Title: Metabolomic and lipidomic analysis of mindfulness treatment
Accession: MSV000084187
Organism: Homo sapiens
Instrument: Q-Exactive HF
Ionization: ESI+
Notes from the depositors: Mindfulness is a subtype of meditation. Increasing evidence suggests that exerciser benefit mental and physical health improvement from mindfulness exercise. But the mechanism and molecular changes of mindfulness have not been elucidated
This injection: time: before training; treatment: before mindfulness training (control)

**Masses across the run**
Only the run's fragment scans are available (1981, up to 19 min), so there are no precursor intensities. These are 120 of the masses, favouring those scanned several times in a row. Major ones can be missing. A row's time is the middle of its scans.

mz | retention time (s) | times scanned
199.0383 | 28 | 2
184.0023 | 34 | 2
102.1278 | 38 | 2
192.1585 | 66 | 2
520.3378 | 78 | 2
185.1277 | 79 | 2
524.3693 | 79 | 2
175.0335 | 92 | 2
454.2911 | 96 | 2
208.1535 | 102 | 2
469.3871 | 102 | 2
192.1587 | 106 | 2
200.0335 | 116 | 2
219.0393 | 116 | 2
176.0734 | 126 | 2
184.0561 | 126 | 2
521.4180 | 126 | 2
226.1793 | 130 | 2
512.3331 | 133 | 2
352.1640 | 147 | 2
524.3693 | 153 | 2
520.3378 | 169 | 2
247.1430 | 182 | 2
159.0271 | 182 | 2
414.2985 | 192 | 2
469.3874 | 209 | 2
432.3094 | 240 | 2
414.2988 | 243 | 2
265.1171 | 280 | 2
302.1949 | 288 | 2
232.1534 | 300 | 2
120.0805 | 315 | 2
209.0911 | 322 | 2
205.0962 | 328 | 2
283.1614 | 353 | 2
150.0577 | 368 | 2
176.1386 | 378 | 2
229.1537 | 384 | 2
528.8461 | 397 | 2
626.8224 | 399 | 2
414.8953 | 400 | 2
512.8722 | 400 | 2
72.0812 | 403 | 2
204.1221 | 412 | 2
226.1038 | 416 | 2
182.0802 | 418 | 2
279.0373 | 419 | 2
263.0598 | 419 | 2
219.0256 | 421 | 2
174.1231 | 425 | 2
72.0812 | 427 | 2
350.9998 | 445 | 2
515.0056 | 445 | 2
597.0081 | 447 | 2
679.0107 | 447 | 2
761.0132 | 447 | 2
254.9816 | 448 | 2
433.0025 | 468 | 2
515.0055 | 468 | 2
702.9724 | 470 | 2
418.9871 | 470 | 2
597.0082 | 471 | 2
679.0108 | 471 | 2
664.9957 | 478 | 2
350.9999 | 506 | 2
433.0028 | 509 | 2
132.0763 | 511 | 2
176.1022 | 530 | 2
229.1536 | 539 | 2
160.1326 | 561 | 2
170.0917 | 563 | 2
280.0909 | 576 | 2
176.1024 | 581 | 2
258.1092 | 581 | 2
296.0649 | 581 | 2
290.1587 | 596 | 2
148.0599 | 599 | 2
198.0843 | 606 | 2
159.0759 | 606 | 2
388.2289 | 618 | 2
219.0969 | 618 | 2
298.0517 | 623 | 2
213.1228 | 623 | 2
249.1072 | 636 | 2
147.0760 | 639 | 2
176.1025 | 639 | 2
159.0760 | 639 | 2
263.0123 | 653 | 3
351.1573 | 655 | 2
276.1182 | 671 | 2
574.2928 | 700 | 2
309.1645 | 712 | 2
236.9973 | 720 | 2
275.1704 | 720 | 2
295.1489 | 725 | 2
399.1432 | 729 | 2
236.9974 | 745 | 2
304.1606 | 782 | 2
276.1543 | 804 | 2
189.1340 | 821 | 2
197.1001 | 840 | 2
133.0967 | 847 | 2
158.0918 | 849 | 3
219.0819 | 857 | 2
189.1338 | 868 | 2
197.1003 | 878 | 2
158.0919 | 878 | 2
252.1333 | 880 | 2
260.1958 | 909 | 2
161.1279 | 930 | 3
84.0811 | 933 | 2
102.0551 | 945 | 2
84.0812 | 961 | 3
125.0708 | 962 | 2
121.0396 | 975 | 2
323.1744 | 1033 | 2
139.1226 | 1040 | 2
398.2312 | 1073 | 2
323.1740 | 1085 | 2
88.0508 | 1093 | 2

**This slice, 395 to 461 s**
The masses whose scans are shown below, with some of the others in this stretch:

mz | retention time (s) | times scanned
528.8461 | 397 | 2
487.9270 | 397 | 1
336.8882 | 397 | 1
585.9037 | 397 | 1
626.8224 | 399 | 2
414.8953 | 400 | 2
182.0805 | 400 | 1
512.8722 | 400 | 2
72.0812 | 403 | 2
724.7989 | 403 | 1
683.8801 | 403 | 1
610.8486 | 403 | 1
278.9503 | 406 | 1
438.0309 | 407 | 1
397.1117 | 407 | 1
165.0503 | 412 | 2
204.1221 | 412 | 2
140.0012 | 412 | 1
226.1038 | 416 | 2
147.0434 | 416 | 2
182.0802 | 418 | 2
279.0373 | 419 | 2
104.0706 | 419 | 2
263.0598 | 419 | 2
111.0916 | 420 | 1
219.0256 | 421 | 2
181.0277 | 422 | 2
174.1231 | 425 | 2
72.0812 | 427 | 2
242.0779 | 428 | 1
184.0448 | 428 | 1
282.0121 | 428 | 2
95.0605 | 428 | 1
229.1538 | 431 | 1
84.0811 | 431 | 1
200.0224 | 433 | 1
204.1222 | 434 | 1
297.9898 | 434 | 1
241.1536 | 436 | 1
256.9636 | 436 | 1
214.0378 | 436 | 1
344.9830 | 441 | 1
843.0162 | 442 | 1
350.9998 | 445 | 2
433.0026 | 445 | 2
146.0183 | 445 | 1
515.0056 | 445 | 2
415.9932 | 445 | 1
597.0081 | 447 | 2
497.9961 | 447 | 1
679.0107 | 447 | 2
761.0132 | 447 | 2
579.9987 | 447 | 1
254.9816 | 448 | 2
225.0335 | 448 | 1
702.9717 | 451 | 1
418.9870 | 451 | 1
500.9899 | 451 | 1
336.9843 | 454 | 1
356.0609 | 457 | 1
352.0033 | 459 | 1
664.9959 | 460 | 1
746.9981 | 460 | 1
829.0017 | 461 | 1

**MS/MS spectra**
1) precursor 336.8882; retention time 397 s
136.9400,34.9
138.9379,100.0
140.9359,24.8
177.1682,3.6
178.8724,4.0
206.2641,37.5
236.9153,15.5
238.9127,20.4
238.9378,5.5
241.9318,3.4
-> Likely inorganic or metal-containing ion. Estimated probability 0.80.

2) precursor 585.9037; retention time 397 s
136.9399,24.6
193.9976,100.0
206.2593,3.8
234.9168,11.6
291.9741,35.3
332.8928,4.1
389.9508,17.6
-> Likely inorganic or metal-containing ion. Estimated probability 0.80.

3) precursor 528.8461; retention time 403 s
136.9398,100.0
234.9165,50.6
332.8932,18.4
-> Likely inorganic or metal-containing ion. Estimated probability 0.80.

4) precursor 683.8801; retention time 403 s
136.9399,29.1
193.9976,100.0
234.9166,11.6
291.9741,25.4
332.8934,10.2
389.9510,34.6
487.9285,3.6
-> Likely inorganic or metal-containing ion. Estimated probability 0.80.

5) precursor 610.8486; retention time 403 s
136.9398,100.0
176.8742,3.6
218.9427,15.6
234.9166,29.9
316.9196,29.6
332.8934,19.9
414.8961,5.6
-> Likely inorganic or metal-containing ion. Estimated probability 0.80.

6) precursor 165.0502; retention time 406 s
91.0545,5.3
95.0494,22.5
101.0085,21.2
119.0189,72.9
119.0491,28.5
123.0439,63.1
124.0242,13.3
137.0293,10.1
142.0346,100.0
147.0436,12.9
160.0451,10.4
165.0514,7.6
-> Reads as magnesium adduct ion (MgC6H9N2O2+). Estimated probability 0.69.

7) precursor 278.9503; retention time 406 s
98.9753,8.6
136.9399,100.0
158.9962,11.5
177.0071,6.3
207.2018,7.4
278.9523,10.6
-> Likely inorganic or metal-containing ion. Estimated probability 0.80.

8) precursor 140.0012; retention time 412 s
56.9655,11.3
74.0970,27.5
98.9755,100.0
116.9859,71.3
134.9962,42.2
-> Likely inorganic or metal-containing ion. Estimated probability 0.80.

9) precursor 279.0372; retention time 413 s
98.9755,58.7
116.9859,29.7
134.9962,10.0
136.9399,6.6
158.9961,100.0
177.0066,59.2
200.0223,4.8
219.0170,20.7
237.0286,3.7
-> Likely metal adduct ion. Estimated probability 0.91.

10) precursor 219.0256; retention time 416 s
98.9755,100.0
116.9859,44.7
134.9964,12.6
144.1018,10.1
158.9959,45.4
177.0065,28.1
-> Reads as calcium adduct ion (CaC3H12N2O5Na+). Estimated probability 0.57.

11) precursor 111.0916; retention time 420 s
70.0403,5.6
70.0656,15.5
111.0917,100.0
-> Tentative composition C6H11N2+. This scan alone may not settle the call. Estimated probability 0.79.
Peak assignments:
- m/z 111.0917 C6H11N2+ precursor
- m/z 70.0656 C4H8N+ (loss of C2H3N)

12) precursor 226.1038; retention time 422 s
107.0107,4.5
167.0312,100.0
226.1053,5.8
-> Tentative composition C9H17NNaO4+. Estimated probability 0.85.
Peak assignments:
- m/z 226.1053 C9H17NNaO4+ precursor
- m/z 167.0312 C6H8NaO4+ (loss of C3H9N)
- m/z 107.0107 C4H4NaO2+ (loss of C5H13NO2)

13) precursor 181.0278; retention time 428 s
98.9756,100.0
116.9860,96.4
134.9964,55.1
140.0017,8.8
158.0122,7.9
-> Reads as calcium adduct ion (CaC6H9N2O2+). Estimated probability 0.89.

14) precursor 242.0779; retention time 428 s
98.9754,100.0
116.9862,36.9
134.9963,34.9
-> Tentative composition C9H17KNO4+. This ion alone may not settle the call.

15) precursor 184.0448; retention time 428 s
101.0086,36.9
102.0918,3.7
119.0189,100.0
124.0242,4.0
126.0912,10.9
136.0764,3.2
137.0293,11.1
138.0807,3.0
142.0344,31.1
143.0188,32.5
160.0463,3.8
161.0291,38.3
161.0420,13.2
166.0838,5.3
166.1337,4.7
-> Reads as magnesium adduct ion (MgC6H10NO4+). Estimated probability 0.63.

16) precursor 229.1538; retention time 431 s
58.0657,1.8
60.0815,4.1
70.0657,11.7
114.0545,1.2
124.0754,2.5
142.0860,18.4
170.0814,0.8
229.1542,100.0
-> Tentatively Tmap, CC(C(=O)N1CCCC1C(=O)[O-])[N+](C)(C)C or a related isomer (C11H21N2O3, [M]+). Estimated probability 0.51.
Peak assignments:
- m/z 229.1542 C11H21N2O3+ precursor
- m/z 170.0814 C8H12NO3+ (loss of C3H9N)
- m/z 142.0860 C7H12NO2+ (loss of C4H9NO)
- m/z 124.0754 C7H10NO+ (loss of C4H11NO2)
- m/z 114.0545 C5H8NO2+ (loss of C6H13NO)
- m/z 70.0657 C4H8N+ (loss of C7H13NO3)
- m/z 60.0815 C3H10N+ (loss of C8H11NO3)
- m/z 58.0657 C3H8N+ (loss of C8H13NO3)
Structure candidates for C11H20N2O3 [M]+, most likely first:
- Tmap, CC(C(=O)N1CCCC1C(=O)[O-])[N+](C)(C)C (41%)
- none of these (59%)

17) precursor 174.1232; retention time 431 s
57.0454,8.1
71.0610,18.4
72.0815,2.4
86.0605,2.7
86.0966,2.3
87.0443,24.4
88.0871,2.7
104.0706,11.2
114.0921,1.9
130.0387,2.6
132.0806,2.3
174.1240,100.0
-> C7H16N3O2+; most likely C7H15N3O2 as [M+H]+. No structure assigned. Estimated probability 0.89.
Peak assignments:
- m/z 174.1240 C7H16N3O2+ precursor
- m/z 114.0921 C6H12NO+ (loss of CH4N2O)
- m/z 104.0706 C4H10NO2+ (loss of C3H6N2)
- m/z 88.0871 C3H10N3+ (loss of C4H6O2)
- m/z 87.0443 C4H7O2+ (loss of C3H9N3)
- m/z 86.0966 C5H12N+ (loss of C2H4N2O2)
- m/z 86.0605 C4H8NO+ (loss of C3H8N2O)
- m/z 72.0815 C4H10N+ (loss of C3H6N2O2)
- m/z 71.0610 C3H7N2+ (loss of C4H9NO2)
- m/z 57.0454 C2H5N2+ (loss of C5H11NO2)
Structure candidates for C7H15N3O2 [M+H]+, most likely first:
- 4-[[amino(dimethylamino)methylidene]amino]butanoic acid, CN(C)C(N)=NCCCC(=O)O (13%)
- none of these (87%)

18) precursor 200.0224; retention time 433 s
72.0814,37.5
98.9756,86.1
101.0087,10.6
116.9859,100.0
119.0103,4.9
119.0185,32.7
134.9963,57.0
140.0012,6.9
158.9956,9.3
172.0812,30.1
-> Likely inorganic or metal-containing ion. Estimated probability 0.80.

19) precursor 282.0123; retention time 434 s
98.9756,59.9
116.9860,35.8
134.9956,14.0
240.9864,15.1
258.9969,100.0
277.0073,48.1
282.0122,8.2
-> Reads as calcium adduct ion (CaC6H12NO9+). Estimated probability 0.74.

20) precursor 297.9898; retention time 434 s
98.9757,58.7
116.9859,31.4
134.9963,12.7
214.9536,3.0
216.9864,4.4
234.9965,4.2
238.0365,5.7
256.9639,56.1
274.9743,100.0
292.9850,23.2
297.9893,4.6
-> Likely inorganic or metal-containing ion. Estimated probability 0.80.

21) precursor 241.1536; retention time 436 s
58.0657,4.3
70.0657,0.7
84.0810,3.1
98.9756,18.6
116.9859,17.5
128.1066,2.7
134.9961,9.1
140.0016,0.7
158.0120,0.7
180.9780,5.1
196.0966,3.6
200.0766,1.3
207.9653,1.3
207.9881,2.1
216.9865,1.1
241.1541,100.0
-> Tentative composition C12H21N2O3+. This ion alone may not settle the call.

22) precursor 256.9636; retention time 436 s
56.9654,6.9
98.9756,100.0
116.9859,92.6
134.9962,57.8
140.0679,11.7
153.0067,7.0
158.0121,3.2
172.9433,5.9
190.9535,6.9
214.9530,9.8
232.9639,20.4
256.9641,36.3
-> Likely inorganic or metal-containing ion. Estimated probability 0.80.

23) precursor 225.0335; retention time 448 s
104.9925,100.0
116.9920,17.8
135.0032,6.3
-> Candidate ion formulas, none certain: C7H14O4PS+ 0.35.

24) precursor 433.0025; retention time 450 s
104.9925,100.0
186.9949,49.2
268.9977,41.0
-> Reads as salt cluster ion (C10H15O10Na6+). Estimated probability 0.87.

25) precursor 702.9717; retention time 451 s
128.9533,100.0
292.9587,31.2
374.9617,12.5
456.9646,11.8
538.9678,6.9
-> Reads as salt cluster ion (C12H20N2O19Na9+). Estimated probability 0.76.

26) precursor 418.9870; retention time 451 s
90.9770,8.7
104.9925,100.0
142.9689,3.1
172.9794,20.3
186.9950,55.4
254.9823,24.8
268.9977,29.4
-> Candidate ion formulas, none certain: C9H13N2O13P2+ 0.11.

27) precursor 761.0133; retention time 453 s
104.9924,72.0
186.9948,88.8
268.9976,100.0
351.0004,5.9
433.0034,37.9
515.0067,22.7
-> Reads as salt cluster ion (C18H27O18Na10+). Estimated probability 0.63.

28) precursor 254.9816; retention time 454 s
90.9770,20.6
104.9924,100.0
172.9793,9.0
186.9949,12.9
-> Reads as salt cluster ion (C5H7O6Na4+). Estimated probability 0.97.

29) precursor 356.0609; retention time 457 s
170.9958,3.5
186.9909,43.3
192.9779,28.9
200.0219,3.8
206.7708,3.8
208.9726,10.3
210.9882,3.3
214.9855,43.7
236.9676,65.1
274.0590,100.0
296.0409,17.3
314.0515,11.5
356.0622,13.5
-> Neutral losses: C2H2O to 314.0515, C2H4O2 to 296.0409. Candidate ion formulas, none certain: C11H16N3NaO7P+ 0.16.

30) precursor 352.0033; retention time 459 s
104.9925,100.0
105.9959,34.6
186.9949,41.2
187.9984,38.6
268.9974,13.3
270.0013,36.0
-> Candidate ion formulas, none certain: C9H16NNaO6PS2+ 0.08.

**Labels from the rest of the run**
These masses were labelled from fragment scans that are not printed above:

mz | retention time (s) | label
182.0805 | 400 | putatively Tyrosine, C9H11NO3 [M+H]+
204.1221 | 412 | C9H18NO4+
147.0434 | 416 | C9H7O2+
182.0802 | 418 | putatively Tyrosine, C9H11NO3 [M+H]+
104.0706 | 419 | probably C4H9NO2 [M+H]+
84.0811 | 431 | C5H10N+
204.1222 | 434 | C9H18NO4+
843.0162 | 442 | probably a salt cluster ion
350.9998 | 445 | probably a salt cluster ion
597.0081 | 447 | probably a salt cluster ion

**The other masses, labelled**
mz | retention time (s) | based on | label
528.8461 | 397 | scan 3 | probably an inorganic or metal-containing ion
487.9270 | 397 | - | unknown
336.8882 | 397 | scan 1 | probably an inorganic or metal-containing ion
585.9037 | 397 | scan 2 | probably an inorganic or metal-containing ion
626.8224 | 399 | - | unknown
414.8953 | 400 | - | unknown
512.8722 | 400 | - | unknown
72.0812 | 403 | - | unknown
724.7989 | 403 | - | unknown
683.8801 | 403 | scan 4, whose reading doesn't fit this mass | unknown
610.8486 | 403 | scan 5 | probably an inorganic or metal-containing ion
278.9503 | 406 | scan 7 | probably an inorganic or metal-containing ion
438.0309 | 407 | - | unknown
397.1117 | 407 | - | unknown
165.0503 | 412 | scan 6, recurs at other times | probably a magnesium adduct ion (perhaps background, or a peak's tail)
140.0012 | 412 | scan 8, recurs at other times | probably an inorganic or metal-containing ion (perhaps background, or a peak's tail)
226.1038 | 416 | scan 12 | tentatively C9H17NNaO4+
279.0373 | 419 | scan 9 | probably a metal adduct ion
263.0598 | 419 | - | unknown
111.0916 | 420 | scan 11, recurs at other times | tentatively C6H11N2+ (perhaps background, or a peak's tail)
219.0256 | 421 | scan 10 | probably a calcium adduct ion
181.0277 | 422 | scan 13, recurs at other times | probably a calcium adduct ion (perhaps background, or a peak's tail)
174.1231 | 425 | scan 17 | probably C7H15N3O2 [M+H]+
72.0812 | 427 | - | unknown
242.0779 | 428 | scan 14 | tentatively C9H17KNO4+
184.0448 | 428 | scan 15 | probably a magnesium adduct ion
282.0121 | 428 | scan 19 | probably a calcium adduct ion
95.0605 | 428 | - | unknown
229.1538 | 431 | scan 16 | tentatively Tmap or an isomer, C11H21N2O3 [M]+
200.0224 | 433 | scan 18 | probably an inorganic or metal-containing ion
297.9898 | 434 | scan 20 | probably an inorganic or metal-containing ion
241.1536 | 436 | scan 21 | tentatively C12H21N2O3+
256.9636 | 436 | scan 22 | probably an inorganic or metal-containing ion
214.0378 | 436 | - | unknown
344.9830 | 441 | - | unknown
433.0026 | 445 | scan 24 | probably a salt cluster ion
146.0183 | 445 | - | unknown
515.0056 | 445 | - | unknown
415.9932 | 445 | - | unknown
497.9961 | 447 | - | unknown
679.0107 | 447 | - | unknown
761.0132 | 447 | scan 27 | probably a salt cluster ion
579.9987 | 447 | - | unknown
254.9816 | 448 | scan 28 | probably a salt cluster ion
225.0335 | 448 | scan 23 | unknown
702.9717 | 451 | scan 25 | probably a salt cluster ion
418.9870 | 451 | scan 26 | unknown
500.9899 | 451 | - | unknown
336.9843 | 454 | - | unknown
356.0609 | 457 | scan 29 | unknown
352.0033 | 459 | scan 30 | unknown
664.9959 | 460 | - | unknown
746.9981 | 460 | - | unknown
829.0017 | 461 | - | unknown